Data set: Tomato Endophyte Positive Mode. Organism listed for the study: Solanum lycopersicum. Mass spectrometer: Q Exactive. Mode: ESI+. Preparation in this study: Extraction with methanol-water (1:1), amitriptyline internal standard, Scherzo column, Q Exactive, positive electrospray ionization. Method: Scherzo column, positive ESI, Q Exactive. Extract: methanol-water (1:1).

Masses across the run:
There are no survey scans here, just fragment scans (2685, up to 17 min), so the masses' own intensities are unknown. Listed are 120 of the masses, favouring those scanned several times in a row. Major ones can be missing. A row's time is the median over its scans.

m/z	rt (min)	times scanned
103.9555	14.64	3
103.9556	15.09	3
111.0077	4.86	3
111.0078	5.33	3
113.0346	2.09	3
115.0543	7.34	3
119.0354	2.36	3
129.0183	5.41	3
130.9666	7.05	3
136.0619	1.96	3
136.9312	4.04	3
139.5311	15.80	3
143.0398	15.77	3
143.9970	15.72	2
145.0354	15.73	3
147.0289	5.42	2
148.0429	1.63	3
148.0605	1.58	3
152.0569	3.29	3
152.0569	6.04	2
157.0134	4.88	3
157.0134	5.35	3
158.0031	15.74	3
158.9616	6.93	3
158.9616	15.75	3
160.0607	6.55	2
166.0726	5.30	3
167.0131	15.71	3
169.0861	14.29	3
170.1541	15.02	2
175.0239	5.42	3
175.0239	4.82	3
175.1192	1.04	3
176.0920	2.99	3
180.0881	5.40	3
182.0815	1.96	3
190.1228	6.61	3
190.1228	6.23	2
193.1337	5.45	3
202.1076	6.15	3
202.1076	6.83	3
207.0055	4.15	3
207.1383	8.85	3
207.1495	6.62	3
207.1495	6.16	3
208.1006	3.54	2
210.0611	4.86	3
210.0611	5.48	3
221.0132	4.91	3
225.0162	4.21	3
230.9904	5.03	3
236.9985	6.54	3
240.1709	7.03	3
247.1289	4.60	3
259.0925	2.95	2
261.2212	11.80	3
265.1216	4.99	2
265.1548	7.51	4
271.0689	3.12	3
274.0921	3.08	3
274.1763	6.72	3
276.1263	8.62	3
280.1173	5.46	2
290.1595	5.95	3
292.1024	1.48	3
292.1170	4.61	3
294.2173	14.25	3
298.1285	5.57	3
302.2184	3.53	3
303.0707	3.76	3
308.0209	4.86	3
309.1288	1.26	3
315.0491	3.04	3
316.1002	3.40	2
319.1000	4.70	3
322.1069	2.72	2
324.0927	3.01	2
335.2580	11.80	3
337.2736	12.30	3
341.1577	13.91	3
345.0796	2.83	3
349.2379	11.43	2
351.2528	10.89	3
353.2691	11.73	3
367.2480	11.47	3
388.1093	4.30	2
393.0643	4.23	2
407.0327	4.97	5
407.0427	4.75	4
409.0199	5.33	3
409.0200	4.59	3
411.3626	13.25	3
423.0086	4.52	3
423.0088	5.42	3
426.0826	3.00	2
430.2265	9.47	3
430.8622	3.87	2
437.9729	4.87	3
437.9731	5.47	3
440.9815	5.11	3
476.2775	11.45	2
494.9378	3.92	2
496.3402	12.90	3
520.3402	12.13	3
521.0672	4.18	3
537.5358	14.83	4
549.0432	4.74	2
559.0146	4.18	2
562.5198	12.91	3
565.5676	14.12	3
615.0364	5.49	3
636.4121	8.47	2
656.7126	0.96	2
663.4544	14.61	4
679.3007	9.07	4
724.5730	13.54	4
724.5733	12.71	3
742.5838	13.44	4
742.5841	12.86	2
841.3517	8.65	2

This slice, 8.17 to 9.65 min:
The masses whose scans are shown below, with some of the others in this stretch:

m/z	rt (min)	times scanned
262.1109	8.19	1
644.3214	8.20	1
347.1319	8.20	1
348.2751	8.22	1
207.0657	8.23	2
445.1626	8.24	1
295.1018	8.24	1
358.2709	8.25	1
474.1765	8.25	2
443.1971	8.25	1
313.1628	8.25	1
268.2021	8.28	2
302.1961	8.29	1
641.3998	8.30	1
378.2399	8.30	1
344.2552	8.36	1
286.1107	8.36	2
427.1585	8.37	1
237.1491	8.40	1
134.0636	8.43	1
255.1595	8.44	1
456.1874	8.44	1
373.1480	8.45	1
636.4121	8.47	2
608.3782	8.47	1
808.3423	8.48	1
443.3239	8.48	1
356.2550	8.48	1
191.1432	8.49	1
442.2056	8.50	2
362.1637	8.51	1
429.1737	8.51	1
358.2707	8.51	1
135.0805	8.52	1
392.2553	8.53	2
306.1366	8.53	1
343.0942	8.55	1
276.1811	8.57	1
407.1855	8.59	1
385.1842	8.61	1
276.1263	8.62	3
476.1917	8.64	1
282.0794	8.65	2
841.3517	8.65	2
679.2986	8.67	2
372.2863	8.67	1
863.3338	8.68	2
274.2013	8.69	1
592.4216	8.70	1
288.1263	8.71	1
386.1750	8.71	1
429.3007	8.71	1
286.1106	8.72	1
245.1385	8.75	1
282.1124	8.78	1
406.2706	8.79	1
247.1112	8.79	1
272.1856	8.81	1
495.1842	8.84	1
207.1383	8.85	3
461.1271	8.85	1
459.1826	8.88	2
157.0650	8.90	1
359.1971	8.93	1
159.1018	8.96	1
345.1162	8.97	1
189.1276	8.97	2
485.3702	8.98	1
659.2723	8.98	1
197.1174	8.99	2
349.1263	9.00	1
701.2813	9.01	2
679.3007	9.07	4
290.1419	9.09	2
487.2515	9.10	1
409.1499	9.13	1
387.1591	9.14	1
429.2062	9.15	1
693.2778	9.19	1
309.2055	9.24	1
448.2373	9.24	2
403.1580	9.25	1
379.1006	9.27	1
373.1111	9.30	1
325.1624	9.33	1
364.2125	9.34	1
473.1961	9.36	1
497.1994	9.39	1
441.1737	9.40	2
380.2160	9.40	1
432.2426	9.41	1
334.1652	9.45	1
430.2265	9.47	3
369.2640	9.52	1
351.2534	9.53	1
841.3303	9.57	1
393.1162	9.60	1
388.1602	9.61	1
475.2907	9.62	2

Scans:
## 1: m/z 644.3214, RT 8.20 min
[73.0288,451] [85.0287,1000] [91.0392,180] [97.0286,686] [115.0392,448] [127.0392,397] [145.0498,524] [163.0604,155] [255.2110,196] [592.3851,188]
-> By mass alone: 127.0392 C6H7O3+, 115.0392 C5H7O3+, 97.0286 C5H5O2+, 91.0392 C3H7O3+, 85.0287 C4H5O2+, 73.0288 C3H5O2+. Formula candidates: C38H46NO8+, score 0.22.

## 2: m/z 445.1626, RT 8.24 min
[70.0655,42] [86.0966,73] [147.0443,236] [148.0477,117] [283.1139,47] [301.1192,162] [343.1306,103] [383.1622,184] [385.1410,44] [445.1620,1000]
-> Likely formula C17H30N2O8S ([M+Na]+, ion C17H30N2NaO8S+).
Chance of each structure for C17H30N2O8S [M+Na]+:
- CC(O)(CC(=O)O)CC(=O)SCCNC(=O)CCNC(=O)C(O)C(C)(C)CO (in silico): 15%
- something else: 85%
Peaks:
- m/z 70.0655 C4H8N+
- m/z 86.0966 C5H12N+
- m/z 147.0443 C9H7O2+
- m/z 343.1306 C13H24N2NaO5S+
- m/z 383.1622 C16H28N2NaO5S+ loss of CH2O3
- m/z 385.1410 C15H26N2NaO6S+ loss of C2H4O2
- m/z 445.1620 C17H30N2NaO8S+ precursor

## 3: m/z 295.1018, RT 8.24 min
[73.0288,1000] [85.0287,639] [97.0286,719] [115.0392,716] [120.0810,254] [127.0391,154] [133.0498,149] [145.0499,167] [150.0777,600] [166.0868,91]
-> Precursor loses C6H10O5 to 133.0498, C6H12O6 to 115.0392. By mass alone: 115.0392 C5H7O3+, 97.0286 C5H5O2+, 85.0287 C4H5O2+, 73.0288 C3H5O2+. Formula candidates: C11H19O9+, score 0.31. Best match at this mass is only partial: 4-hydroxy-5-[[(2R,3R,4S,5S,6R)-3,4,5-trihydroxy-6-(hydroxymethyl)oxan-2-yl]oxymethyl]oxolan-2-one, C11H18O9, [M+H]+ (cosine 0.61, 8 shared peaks). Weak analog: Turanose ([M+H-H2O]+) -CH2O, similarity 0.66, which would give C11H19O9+.

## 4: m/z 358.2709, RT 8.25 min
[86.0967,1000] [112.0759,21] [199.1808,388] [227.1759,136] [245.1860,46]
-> Likely formula C18H35N3O4 ([M+H]+, ion C18H36N3O4+).
Chance of each structure for C18H35N3O4 [M+H]+:
- Leu-leu-leu, CC(C)CC(N)C(=O)NC(CC(C)C)C(=O)NC(CC(C)C)C(=O)O: 15%
- Ile-Ile-Ile, CCC(C)C(N)C(=O)NC(C(=O)NC(C(=O)O)C(C)CC)C(C)CC: 4%
- something else: 81%
Peaks:
- m/z 86.0967 C5H12N+
- m/z 199.1808 C11H23N2O+
- m/z 227.1759 C12H23N2O2+
- m/z 245.1860 C12H25N2O3+

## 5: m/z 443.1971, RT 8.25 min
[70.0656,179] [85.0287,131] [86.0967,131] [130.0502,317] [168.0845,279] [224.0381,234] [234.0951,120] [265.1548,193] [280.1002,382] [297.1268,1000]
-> By mass alone: 130.0502 C5H8NO3+, 86.0967 C5H12N+, 85.0287 C4H5O2+, 70.0656 C4H8N+.

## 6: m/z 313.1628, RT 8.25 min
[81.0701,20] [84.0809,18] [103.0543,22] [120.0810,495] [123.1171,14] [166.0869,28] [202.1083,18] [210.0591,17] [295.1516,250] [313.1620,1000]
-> Precursor loses H2O to 295.1516. By mass alone: 120.0810 C8H10N+.

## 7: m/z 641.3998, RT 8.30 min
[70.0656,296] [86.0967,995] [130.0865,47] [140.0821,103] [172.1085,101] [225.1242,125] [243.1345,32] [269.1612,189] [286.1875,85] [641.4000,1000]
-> Best ion formula, uncertain: C29H53N8O8+.
Peaks:
- m/z 70.0656 C4H8N+
- m/z 86.0967 C5H12N+
- m/z 130.0865 C6H12NO2+
- m/z 140.0821 C6H10N3O+
- m/z 172.1085 C7H14N3O2+
- m/z 225.1242 C11H17N2O3+
- m/z 286.1875 C12H24N5O3+
- m/z 641.4000 C29H53N8O8+ precursor

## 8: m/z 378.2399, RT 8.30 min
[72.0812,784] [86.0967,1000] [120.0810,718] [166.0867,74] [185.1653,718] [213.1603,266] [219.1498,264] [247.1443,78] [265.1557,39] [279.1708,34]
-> Likely formula C20H31N3O4 ([M+H]+, ion C20H32N3O4+).
Chance of each structure for C20H31N3O4 [M+H]+:
- Val-Leu-Phe, CC(C)CC(NC(=O)C(N)C(C)C)C(=O)NC(Cc1ccccc1)C(=O)O: 19%
- Val-Ile-Phe, CCC(C)C(NC(=O)C(N)C(C)C)C(=O)NC(Cc1ccccc1)C(=O)O: 8%
- something else: 73%
Peaks:
- m/z 72.0812 C4H10N+
- m/z 86.0967 C5H12N+
- m/z 120.0810 C8H10N+
- m/z 166.0867 C9H12NO2+
- m/z 185.1653 C10H21N2O+
- m/z 213.1603 C11H21N2O2+
- m/z 219.1498 C13H19N2O+
- m/z 247.1443 C14H19N2O2+

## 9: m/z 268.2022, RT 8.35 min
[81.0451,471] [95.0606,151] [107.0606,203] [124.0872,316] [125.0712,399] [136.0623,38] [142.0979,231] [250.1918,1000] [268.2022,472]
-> [M+H]+ of C14H25N3O2; best candidate, uncertain: CCCCCCCC(=O)NC(CO)Cc1cnc[nH]1. Class: Fatty Acyls.
Chance of each structure for C14H25N3O2 [M+H]+:
- CCCCCCCC(=O)NC(CO)Cc1cnc[nH]1: 64%
- something else: 36%
Peaks:
- m/z 81.0451 C4H5N2+
- m/z 95.0606 C5H7N2+
- m/z 107.0606 C6H7N2+
- m/z 124.0872 C6H10N3+
- m/z 125.0712 C6H9N2O+
- m/z 142.0979 C6H12N3O+
- m/z 250.1918 C14H24N3O+ loss of H2O
- m/z 268.2022 C14H26N3O2+ precursor

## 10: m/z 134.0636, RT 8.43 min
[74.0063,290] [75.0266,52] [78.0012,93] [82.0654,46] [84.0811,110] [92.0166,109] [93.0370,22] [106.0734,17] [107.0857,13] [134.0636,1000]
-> Likely formula C5H11NOS ([M+H]+, ion C5H12NOS+).
Chance of each structure for C5H11NOS [M+H]+:
- CC(C)CC(=N)SO (in silico): 18%
- something else: 82%
Peaks:
- m/z 74.0063 C2H4NS+ loss of C3H8O
- m/z 75.0266 C3H7S+ loss of C2H5NO
- m/z 78.0012 CH4NOS+ loss of C4H8
- m/z 82.0654 C5H8N+
- m/z 84.0811 C5H10N+ loss of H2OS
- m/z 92.0166 C2H6NOS+ loss of C3H6
- m/z 93.0370 C3H9OS+ loss of C2H3N
- m/z 134.0636 C5H12NOS+ precursor

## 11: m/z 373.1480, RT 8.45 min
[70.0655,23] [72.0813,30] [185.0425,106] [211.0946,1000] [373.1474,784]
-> Best ion formula, uncertain: C15H26NaO9+. A better scan would help confirm this.
Peaks:
- m/z 185.0425 C6H10NaO5+
- m/z 211.0946 C9H16NaO4+
- m/z 373.1474 C15H26NaO9+ precursor

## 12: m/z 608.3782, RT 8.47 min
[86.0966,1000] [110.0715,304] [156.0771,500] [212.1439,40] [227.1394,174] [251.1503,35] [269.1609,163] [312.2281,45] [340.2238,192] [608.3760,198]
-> Likely formula C29H49N7O7 ([M+H]+, ion C29H50N7O7+). Class: Polypeptides.
Peaks:
- m/z 86.0966 C5H12N+
- m/z 110.0715 C5H8N3+
- m/z 156.0771 C6H10N3O2+
- m/z 212.1439 C15H18N+
- m/z 227.1394 C11H19N2O3+
- m/z 312.2281 C16H30N3O3+
- m/z 608.3760 C29H50N7O7+ precursor

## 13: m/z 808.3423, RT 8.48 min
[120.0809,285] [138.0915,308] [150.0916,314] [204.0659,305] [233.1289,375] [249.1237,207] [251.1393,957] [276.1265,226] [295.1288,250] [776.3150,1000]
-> Best ion formula, uncertain: C40H50N5O13+.
Peaks:
- m/z 120.0809 C8H10N+
- m/z 138.0915 C8H12NO+
- m/z 150.0916 C9H12NO+
- m/z 204.0659 C11H10NO3+
- m/z 233.1289 C13H17N2O2+
- m/z 249.1237 C13H17N2O3+
- m/z 251.1393 C13H19N2O3+
- m/z 276.1265 C18H16N2O+•
- m/z 295.1288 C14H19N2O5+
- m/z 776.3150 C39H46N5O12+ loss of CH4O

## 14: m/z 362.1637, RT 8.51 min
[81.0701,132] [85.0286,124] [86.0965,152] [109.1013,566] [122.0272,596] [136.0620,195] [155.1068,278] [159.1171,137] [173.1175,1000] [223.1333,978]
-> Best ion formula, uncertain: C16H28NO6S+.
Peaks:
- m/z 81.0701 C6H9+
- m/z 85.0286 C4H5O2+
- m/z 86.0965 C5H12N+
- m/z 109.1013 C8H13+
- m/z 122.0272 C3H8NO2S+
- m/z 155.1068 C9H15O2+
- m/z 159.1171 C12H15+
- m/z 173.1175 C9H17O3+
- m/z 223.1333 C13H19O3+

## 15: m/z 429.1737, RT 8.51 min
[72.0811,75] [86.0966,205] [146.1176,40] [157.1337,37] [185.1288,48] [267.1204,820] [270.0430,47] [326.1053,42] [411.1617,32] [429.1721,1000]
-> Precursor loses C6H10O5 to 267.1204. By mass alone: 86.0966 C5H12N+, 72.0811 C4H10N+.

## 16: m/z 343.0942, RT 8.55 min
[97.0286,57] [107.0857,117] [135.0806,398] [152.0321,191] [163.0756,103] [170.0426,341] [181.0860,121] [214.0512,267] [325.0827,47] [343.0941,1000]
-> Likely formula C12H20N2O6S ([M+Na]+, ion C12H20N2NaO6S+).
Peaks:
- m/z 97.0286 C5H5O2+
- m/z 107.0857 C8H11+
- m/z 135.0806 C9H11O+
- m/z 152.0321 C5H7NNaO3+
- m/z 163.0756 C10H11O2+
- m/z 170.0426 C5H9NNaO4+
- m/z 181.0860 C10H13O3+
- m/z 214.0512 C7H13NNaO3S+
- m/z 325.0827 C12H18N2NaO5S+ loss of H2O
- m/z 343.0941 C12H20N2NaO6S+ precursor

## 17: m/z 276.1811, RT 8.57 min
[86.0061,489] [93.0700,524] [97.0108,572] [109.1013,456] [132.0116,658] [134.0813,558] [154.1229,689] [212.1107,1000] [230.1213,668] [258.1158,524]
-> Best ion formula, uncertain: C13H26NO5+.

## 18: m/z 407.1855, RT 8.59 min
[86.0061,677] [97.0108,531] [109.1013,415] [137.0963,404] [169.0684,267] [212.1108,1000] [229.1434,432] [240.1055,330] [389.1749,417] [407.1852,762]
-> Precursor loses H2O to 389.1749. Formula candidates: C17H31N2O7S+, score 0.59. The first would be C17H30N2O7S as [M+H]+. Under C17H31N2O7S+: assigned product ions: 389.1749 C17H29N2O6S+, 240.1055 C12H18NO2S+, 229.1434 C12H21O4+, 212.1108 C11H18NOS+, 169.0684 C9H13OS+, 137.0963 C9H13O+, 109.1013 C8H13+, 97.0108 C5H5S+, 86.0061 C3H4NS+.

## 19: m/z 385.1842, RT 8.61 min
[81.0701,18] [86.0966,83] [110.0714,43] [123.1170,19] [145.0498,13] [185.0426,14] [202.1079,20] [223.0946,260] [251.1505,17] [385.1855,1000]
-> By mass alone: 123.1170 C9H15+, 110.0714 C5H8N3+, 86.0966 C5H12N+, 81.0701 C6H9+.

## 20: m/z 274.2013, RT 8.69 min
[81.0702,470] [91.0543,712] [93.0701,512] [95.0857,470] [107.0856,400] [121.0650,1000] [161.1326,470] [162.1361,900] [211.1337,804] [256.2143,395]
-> Best ion formula, uncertain: C14H28NO4+.
Peaks:
- m/z 81.0702 C6H9+
- m/z 91.0543 C7H7+
- m/z 93.0701 C7H9+
- m/z 95.0857 C7H11+
- m/z 107.0856 C8H11+
- m/z 121.0650 C8H9O+
- m/z 161.1326 C12H17+
- m/z 211.1337 C12H19O3+

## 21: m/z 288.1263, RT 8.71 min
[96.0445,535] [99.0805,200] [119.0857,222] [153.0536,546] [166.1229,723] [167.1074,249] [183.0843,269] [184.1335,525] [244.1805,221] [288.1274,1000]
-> The ion is C13H22NO4S+. Class: Carboxylic acids and derivatives.
Peaks:
- m/z 96.0445 C5H6NO+
- m/z 99.0805 C6H11O+
- m/z 119.0857 C9H11+
- m/z 166.1229 C10H16NO+
- m/z 167.1074 C10H15O2+
- m/z 183.0843 C10H15OS+
- m/z 184.1335 C10H18NO2+
- m/z 288.1274 C13H22NO4S+ precursor

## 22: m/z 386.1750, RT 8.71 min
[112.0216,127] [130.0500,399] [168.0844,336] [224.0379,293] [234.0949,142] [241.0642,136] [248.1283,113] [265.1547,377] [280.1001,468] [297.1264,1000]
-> By mass alone: 130.0500 C5H8NO3+. Formula candidates: C17H28N3O5S+, score 0.33.

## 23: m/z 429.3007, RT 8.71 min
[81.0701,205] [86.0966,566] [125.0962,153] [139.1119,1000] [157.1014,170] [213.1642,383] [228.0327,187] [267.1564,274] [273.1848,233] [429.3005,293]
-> By mass alone: 157.1014 C12H13+, 139.1119 C9H15O+, 86.0966 C5H12N+, 81.0701 C6H9+.

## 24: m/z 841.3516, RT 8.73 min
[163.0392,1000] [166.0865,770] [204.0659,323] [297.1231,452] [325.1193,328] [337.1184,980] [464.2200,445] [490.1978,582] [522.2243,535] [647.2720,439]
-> [M+H]+ of C41H52N4O15; a weak lead is COC(=O)C1C(=O)c2c([nH]c(Cc3[nH]c(C=O)c(C)c3CCOC3OC(CO)C(O)C(O)C3O)c2C)C1c1[nH]c(CC2NC(=O)C(C(O)CO)=C2C)c(C)c1CCC(=O)O or something close to it. Class: Tetrapyrroles and derivatives.
Peaks:
- m/z 163.0392 C9H7O3+
- m/z 166.0865 C9H12NO2+
- m/z 204.0659 C11H10NO3+
- m/z 297.1231 C17H17N2O3+
- m/z 325.1193 C18H17N2O4+
- m/z 337.1184 C19H17N2O4+
- m/z 464.2200 C26H30N3O5+
- m/z 490.1978 C27H28N3O6+
- m/z 522.2243 C28H32N3O7+

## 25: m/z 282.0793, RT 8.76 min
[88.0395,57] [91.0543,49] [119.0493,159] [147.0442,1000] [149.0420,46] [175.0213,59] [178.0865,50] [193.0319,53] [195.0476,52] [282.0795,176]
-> The ion is C13H16NO4S+.
Peaks:
- m/z 88.0395 C3H6NO2+
- m/z 91.0543 C7H7+
- m/z 119.0493 C8H7O+
- m/z 147.0442 C9H7O2+
- m/z 149.0420 C9H9S+
- m/z 175.0213 C10H7OS+
- m/z 178.0865 C10H12NO2+
- m/z 193.0319 C10H9O2S+ loss of C3H7NO2
- m/z 195.0476 C10H11O2S+ loss of C3H5NO2
- m/z 282.0795 C13H16NO4S+ precursor

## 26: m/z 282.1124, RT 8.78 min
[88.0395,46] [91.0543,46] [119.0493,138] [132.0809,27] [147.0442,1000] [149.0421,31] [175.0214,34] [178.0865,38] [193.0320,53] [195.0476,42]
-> The ion is C17H16NO3+.
Peaks:
- m/z 88.0395 C3H6NO2+
- m/z 91.0543 C7H7+
- m/z 119.0493 C8H7O+
- m/z 147.0442 C9H7O2+

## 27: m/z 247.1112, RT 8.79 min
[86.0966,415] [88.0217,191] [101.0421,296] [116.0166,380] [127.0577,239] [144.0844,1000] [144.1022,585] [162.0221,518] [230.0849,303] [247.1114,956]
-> Likely formula C10H18N2O3S ([M+H]+, ion C10H19N2O3S+). Class: Carboxylic acids and derivatives.
Chance of each structure for C10H18N2O3S [M+H]+:
- CC(C)CC1NC(C(=O)NCC(=O)O)CS1: 41%
- CCCCC1NC(C(=O)NCC(=O)O)CS1 (in silico): 3%
- something else: 56%
Peaks:
- m/z 86.0966 C5H12N+
- m/z 88.0217 C3H6NS+
- m/z 101.0421 C5H9S+
- m/z 116.0166 C4H6NOS+
- m/z 127.0577 C7H11S+
- m/z 144.0844 C7H14NS+
- m/z 144.1022 C7H14NO2+
- m/z 162.0221 C5H8NO3S+ loss of C5H11N
- m/z 230.0849 C10H16NO3S+ loss of NH3
- m/z 247.1114 C10H19N2O3S+ precursor

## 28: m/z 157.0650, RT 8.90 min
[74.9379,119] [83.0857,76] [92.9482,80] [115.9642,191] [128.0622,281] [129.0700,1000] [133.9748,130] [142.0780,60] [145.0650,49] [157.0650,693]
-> The ion is C11H9O+.
Chance of each structure for C11H8O [M+H]+:
- 1-Naphthaldehyde, O=Cc1cccc2ccccc12: 18%
- 2-Naphthaldehyde, O=Cc1ccc2ccccc2c1: 15%
- something else: 67%
Peaks:
- m/z 128.0622 C10H8+•
- m/z 129.0700 C10H9+ loss of CO

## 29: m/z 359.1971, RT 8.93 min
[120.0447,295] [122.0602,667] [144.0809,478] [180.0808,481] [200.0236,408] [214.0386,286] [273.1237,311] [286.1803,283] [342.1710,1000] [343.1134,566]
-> Best ion formula, uncertain: C20H27N2O4+.
Peaks:
- m/z 120.0447 C7H6NO+
- m/z 122.0602 C7H8NO+
- m/z 144.0809 C10H10N+
- m/z 180.0808 C13H10N+
- m/z 214.0386 C11H6N2O3+•
- m/z 273.1237 C15H17N2O3+ loss of C5H10O
- m/z 286.1803 C18H24NO2+ loss of C2H3NO2
- m/z 342.1710 C20H24NO4+ loss of NH3

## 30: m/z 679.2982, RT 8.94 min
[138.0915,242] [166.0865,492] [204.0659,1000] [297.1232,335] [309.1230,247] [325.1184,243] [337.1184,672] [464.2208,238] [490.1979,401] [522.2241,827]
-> Likely formula C35H42N4O10 ([M+H]+, ion C35H43N4O10+).
Chance of each structure for C35H42N4O10 [M+H]+:
- Hv-NCC-1, COC(=O)C1C(=O)c2c([nH]c(Cc3[nH]c(C=O)c(C)c3CCO)c2C)C1c1[nH]c(CC2NC(=O)C(C(O)CO)=C2C)c(C)c1CCC(=O)O: 48%
- something else: 52%
Peaks:
- m/z 138.0915 C8H12NO+
- m/z 166.0865 C9H12NO2+
- m/z 204.0659 C11H10NO3+
- m/z 297.1232 C17H17N2O3+
- m/z 309.1230 C18H17N2O3+
- m/z 325.1184 C18H17N2O4+
- m/z 337.1184 C19H17N2O4+
- m/z 490.1979 C27H28N3O6+
- m/z 522.2241 C28H32N3O7+

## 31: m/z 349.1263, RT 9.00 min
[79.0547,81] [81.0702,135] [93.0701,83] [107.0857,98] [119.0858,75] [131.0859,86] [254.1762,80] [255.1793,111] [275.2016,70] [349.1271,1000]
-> By mass alone: 131.0859 C10H11+, 119.0858 C9H11+, 107.0857 C8H11+, 93.0701 C7H9+, 81.0702 C6H9+, 79.0547 C6H7+.

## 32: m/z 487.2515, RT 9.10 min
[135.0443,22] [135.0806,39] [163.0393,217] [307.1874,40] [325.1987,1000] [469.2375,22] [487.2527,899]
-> Likely formula C22H40O10 ([M+Na]+, ion C22H40NaO10+).
Peaks:
- m/z 163.0393 C9H7O3+
- m/z 325.1987 C16H30NaO5+
- m/z 487.2527 C22H40NaO10+ precursor

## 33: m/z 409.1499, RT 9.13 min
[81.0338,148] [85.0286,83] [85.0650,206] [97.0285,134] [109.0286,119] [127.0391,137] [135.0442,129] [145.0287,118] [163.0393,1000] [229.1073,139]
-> The ion is C20H25O9+.
Peaks:
- m/z 81.0338 C5H5O+
- m/z 85.0286 C4H5O2+
- m/z 85.0650 C5H9O+
- m/z 97.0285 C5H5O2+
- m/z 109.0286 C6H5O2+
- m/z 127.0391 C6H7O3+
- m/z 135.0442 C8H7O2+
- m/z 145.0287 C9H5O2+
- m/z 163.0393 C9H7O3+
- m/z 229.1073 C11H17O5+

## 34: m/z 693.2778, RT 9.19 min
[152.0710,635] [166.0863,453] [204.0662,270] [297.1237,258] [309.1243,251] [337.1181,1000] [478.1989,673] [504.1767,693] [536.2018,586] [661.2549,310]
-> Likely formula C35H40N4O11 ([M+H]+, ion C35H41N4O11+). Class: Tetrapyrroles and derivatives.
Peaks:
- m/z 152.0710 C8H10NO2+
- m/z 166.0863 C9H12NO2+
- m/z 204.0662 C11H10NO3+
- m/z 297.1237 C17H17N2O3+
- m/z 309.1243 C18H17N2O3+
- m/z 337.1181 C19H17N2O4+
- m/z 478.1989 C26H28N3O6+
- m/z 504.1767 C27H26N3O7+
- m/z 536.2018 C28H30N3O8+
- m/z 661.2549 C34H37N4O10+ loss of CH4O

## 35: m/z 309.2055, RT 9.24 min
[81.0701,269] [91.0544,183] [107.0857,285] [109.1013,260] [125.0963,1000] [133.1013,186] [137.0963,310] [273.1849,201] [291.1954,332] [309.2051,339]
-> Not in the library, but it fragments like FA 18:3;O offset by +13.9793 = +O -H2. Formula C18H28O4, [M+H]+. The link is tentative.
Peaks:
- m/z 81.0701 C6H9+
- m/z 91.0544 C7H7+
- m/z 107.0857 C8H11+
- m/z 109.1013 C8H13+
- m/z 125.0963 C8H13O+
- m/z 133.1013 C10H13+
- m/z 137.0963 C9H13O+
- m/z 273.1849 C18H25O2+ loss of 2 H2O
- m/z 291.1954 C18H27O3+ loss of H2O
- m/z 309.2051 C18H29O4+ precursor

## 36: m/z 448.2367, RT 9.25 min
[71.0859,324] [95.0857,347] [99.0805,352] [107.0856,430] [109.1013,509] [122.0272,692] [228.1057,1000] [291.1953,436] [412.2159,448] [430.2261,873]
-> Likely formula C21H37NO7S ([M+H]+, ion C21H38NO7S+).
Peaks:
- m/z 71.0859 C5H11+
- m/z 95.0857 C7H11+
- m/z 99.0805 C6H11O+
- m/z 107.0856 C8H11+
- m/z 109.1013 C8H13+
- m/z 122.0272 C3H8NO2S+
- m/z 228.1057 C11H18NO2S+
- m/z 291.1953 C18H27O3+
- m/z 412.2159 C21H34NO5S+ loss of 2 H2O
- m/z 430.2261 C21H36NO6S+ loss of H2O

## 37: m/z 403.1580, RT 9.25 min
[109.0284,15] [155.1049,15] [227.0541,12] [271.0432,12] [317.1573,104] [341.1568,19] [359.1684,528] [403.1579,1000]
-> Likely formula C16H28O10 ([M+Na]+, ion C16H28NaO10+).
Peaks:
- m/z 317.1573 C13H26NaO7+ loss of C3H2O3
- m/z 359.1684 C15H28NaO8+ loss of CO2
- m/z 403.1579 C16H28NaO10+ precursor

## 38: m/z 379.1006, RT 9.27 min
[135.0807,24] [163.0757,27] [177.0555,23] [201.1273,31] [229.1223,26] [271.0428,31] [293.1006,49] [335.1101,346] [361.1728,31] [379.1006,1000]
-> Likely formula C16H20O9 ([M+Na]+, ion C16H20NaO9+).
Chance of each structure for C16H20O9 [M+Na]+:
- O=C(O)CC(=O)OCC1OC(OCc2ccccc2)C(O)C(O)C1O: 19%
- Cc1ccc(OC2OC(COC(=O)CC(=O)O)C(O)C(O)C2O)cc1 (in silico): 5%
- something else: 76%
Peaks:
- m/z 135.0807 C9H11O+
- m/z 163.0757 C10H11O2+
- m/z 177.0555 C10H9O3+
- m/z 271.0428 C9H12NaO8+
- m/z 293.1006 C13H18NaO6+ loss of C3H2O3
- m/z 335.1101 C15H20NaO7+ loss of CO2
- m/z 379.1006 C16H20NaO9+ precursor

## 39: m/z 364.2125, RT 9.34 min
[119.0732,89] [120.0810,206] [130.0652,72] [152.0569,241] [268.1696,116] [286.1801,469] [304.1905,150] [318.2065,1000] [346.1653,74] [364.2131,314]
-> Likely formula C20H29NO5 ([M+H]+, ion C20H30NO5+). Class: Carboxylic acids and derivatives.
Peaks:
- m/z 120.0810 C8H10N+
- m/z 130.0652 C9H8N+
- m/z 268.1696 C18H22NO+
- m/z 286.1801 C18H24NO2+ loss of C2H6O3
- m/z 304.1905 C18H26NO3+ loss of C2H4O2
- m/z 318.2065 C19H28NO3+ loss of CH2O2
- m/z 364.2131 C20H30NO5+ precursor

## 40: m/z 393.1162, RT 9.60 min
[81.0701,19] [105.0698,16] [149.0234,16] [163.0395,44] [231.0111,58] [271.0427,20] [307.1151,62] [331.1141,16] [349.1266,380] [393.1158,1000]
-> Likely formula C17H22O9 ([M+Na]+, ion C17H22NaO9+).
Peaks:
- m/z 81.0701 C6H9+
- m/z 105.0698 C8H9+
- m/z 149.0234 C8H5O3+
- m/z 163.0395 C9H7O3+
- m/z 231.0111 C6H8NaO8+
- m/z 271.0427 C9H12NaO8+
- m/z 307.1151 C14H20NaO6+ loss of C3H2O3
- m/z 331.1141 C16H20NaO6+ loss of CH2O3
- m/z 349.1266 C16H22NaO7+ loss of CO2
- m/z 393.1158 C17H22NaO9+ precursor

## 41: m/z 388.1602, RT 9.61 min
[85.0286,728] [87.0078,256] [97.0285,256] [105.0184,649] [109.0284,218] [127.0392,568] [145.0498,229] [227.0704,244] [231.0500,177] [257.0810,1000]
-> Comes out with scan 40, and the two masses fit one molecule, C17H22O9, as [M+Na]+ there and [M+NH4]+ here. So this ion is probably C17H26NO9+.
Chance of each structure for C17H22O9 [M+NH4]+:
- O=C(O)CC(=O)OCC1OC(OCCc2ccccc2)C(O)C(O)C1O (in silico): 15%
- something else: 85%
Peaks:
- m/z 85.0286 C4H5O2+
- m/z 87.0078 C3H3O3+
- m/z 97.0285 C5H5O2+
- m/z 105.0184 C3H5O4+
- m/z 109.0284 C6H5O2+
- m/z 127.0392 C6H7O3+
- m/z 145.0498 C6H9O4+
- m/z 227.0704 C14H11O3+
- m/z 231.0500 C9H11O7+
- m/z 257.0810 C15H13O4+

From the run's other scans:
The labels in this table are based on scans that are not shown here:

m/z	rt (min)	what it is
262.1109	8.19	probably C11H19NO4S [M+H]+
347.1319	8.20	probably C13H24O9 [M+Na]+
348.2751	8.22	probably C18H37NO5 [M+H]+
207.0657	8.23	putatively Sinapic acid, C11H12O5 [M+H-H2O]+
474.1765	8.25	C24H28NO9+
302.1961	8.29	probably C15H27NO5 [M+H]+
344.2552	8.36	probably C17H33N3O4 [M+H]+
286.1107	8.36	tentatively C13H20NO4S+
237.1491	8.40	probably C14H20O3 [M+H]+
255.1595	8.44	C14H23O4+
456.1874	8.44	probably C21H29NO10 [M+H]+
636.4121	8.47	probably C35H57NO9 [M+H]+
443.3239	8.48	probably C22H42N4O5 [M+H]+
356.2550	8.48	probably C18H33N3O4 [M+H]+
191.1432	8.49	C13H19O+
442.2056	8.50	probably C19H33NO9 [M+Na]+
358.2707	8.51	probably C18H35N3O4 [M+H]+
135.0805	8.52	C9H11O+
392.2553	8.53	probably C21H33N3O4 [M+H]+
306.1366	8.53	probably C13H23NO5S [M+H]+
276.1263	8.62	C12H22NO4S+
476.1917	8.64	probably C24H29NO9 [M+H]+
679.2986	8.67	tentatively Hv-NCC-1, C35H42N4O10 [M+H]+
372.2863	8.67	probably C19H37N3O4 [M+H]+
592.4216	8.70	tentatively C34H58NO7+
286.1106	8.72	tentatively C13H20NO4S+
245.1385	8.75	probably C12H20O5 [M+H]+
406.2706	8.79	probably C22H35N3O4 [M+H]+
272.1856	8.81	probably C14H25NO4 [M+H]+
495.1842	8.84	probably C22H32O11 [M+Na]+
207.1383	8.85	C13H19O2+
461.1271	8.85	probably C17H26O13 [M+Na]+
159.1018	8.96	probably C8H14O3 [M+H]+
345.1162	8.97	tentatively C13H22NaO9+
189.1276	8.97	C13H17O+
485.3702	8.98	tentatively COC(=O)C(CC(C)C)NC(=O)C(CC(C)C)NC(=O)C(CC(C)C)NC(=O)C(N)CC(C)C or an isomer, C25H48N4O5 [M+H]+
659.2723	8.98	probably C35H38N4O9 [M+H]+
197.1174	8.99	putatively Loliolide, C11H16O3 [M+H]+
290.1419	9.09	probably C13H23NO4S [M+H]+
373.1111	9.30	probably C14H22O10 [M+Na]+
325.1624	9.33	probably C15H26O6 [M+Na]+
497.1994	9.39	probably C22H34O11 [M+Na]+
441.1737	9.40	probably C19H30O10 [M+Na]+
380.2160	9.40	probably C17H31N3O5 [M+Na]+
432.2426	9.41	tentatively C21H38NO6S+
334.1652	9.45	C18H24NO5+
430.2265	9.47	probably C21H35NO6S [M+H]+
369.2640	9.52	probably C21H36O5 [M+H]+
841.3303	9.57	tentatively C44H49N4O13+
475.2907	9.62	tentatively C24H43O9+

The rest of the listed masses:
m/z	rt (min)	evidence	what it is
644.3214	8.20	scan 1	unassigned
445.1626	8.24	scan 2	probably C17H30N2O8S [M+Na]+
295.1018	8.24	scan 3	unassigned
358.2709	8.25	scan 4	probably C18H35N3O4 [M+H]+
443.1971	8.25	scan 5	unassigned
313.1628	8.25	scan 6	unassigned
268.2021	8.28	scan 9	tentatively CCCCCCCC(=O)NC(CO)Cc1cnc[nH]1, C14H25N3O2 [M+H]+
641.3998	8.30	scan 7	tentatively C29H53N8O8+
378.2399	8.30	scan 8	probably C20H31N3O4 [M+H]+
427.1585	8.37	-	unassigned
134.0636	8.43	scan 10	probably C5H11NOS [M+H]+
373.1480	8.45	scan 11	tentatively C15H26NaO9+
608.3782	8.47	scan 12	probably C29H49N7O7 [M+H]+
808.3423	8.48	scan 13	tentatively C40H50N5O13+
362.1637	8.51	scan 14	tentatively C16H28NO6S+
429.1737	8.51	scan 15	unassigned
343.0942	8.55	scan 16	probably C12H20N2O6S [M+Na]+
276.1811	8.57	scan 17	tentatively C13H26NO5+
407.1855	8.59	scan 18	unassigned
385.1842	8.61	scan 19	unassigned
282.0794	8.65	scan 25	C13H16NO4S+
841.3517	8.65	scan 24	tentatively COC(=O)C1C(=O)c2c([nH]c(Cc3[nH]c(C=O)c(C)c3CCOC3OC(CO)C(O)C(O)C3O)c2C)C1c1[nH]c(CC2NC(=O)C(C(O)CO)=C2C)c(C)c1CCC(=O)O or an isomer, C41H52N4O15 [M+H]+
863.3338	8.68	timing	probably [M+Na]+ of the molecule that gives 841.3517 (C41H52N4O15)
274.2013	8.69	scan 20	tentatively C14H28NO4+
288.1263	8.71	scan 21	C13H22NO4S+
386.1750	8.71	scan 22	unassigned
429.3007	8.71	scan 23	unassigned
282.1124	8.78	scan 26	C17H16NO3+
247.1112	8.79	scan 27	probably C10H18N2O3S [M+H]+
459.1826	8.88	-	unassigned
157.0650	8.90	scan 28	C11H9O+
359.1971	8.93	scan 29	tentatively C20H27N2O4+
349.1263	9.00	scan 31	unassigned
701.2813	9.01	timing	probably [M+Na]+ of the molecule that gives 679.3007 (C35H42N4O10)
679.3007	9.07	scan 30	probably C35H42N4O10 [M+H]+
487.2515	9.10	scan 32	probably C22H40O10 [M+Na]+
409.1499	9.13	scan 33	C20H25O9+
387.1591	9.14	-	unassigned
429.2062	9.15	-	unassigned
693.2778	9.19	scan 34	probably C35H40N4O11 [M+H]+
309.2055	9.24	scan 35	probably C18H28O4 [M+H]+
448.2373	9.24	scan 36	probably C21H37NO7S [M+H]+
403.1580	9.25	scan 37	probably C16H28O10 [M+Na]+
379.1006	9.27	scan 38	probably C16H20O9 [M+Na]+
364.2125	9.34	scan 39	probably C20H29NO5 [M+H]+
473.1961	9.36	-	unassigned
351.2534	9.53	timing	probably [M+H-H2O]+ of the molecule that gives 369.2640 (C21H36O5)
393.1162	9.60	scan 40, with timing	probably [M+Na]+ of the molecule that gives 388.1602 (C17H22O9)
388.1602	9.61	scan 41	probably C17H22O9 [M+NH4]+

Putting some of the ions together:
- At 8.65 min, 2 masses probably come from one molecule, tentatively COC(=O)C1C(=O)c2c([nH]c(Cc3[nH]c(C=O)c(C)c3CCOC3OC(CO)C(O)C(O)C3O)c2C)C1c1[nH]c(CC2NC(=O)C(C(O)CO)=C2C)c(C)c1CCC(=O)O or an isomer (C41H52N4O15): 841.3517 [M+H]+ and 863.3338 [M+Na]+.
- At 9.07 min, 2 masses probably come from one molecule, C35H42N4O10: 679.3007 [M+H]+ and 701.2813 [M+Na]+.
- At 9.52 min, 2 masses probably come from one molecule, C21H36O5: 369.2640 [M+H]+ and 351.2534 [M+H-H2O]+.
- At 9.61 min, 2 masses probably come from one molecule, C17H22O9: 388.1602 [M+NH4]+ and 393.1162 [M+Na]+.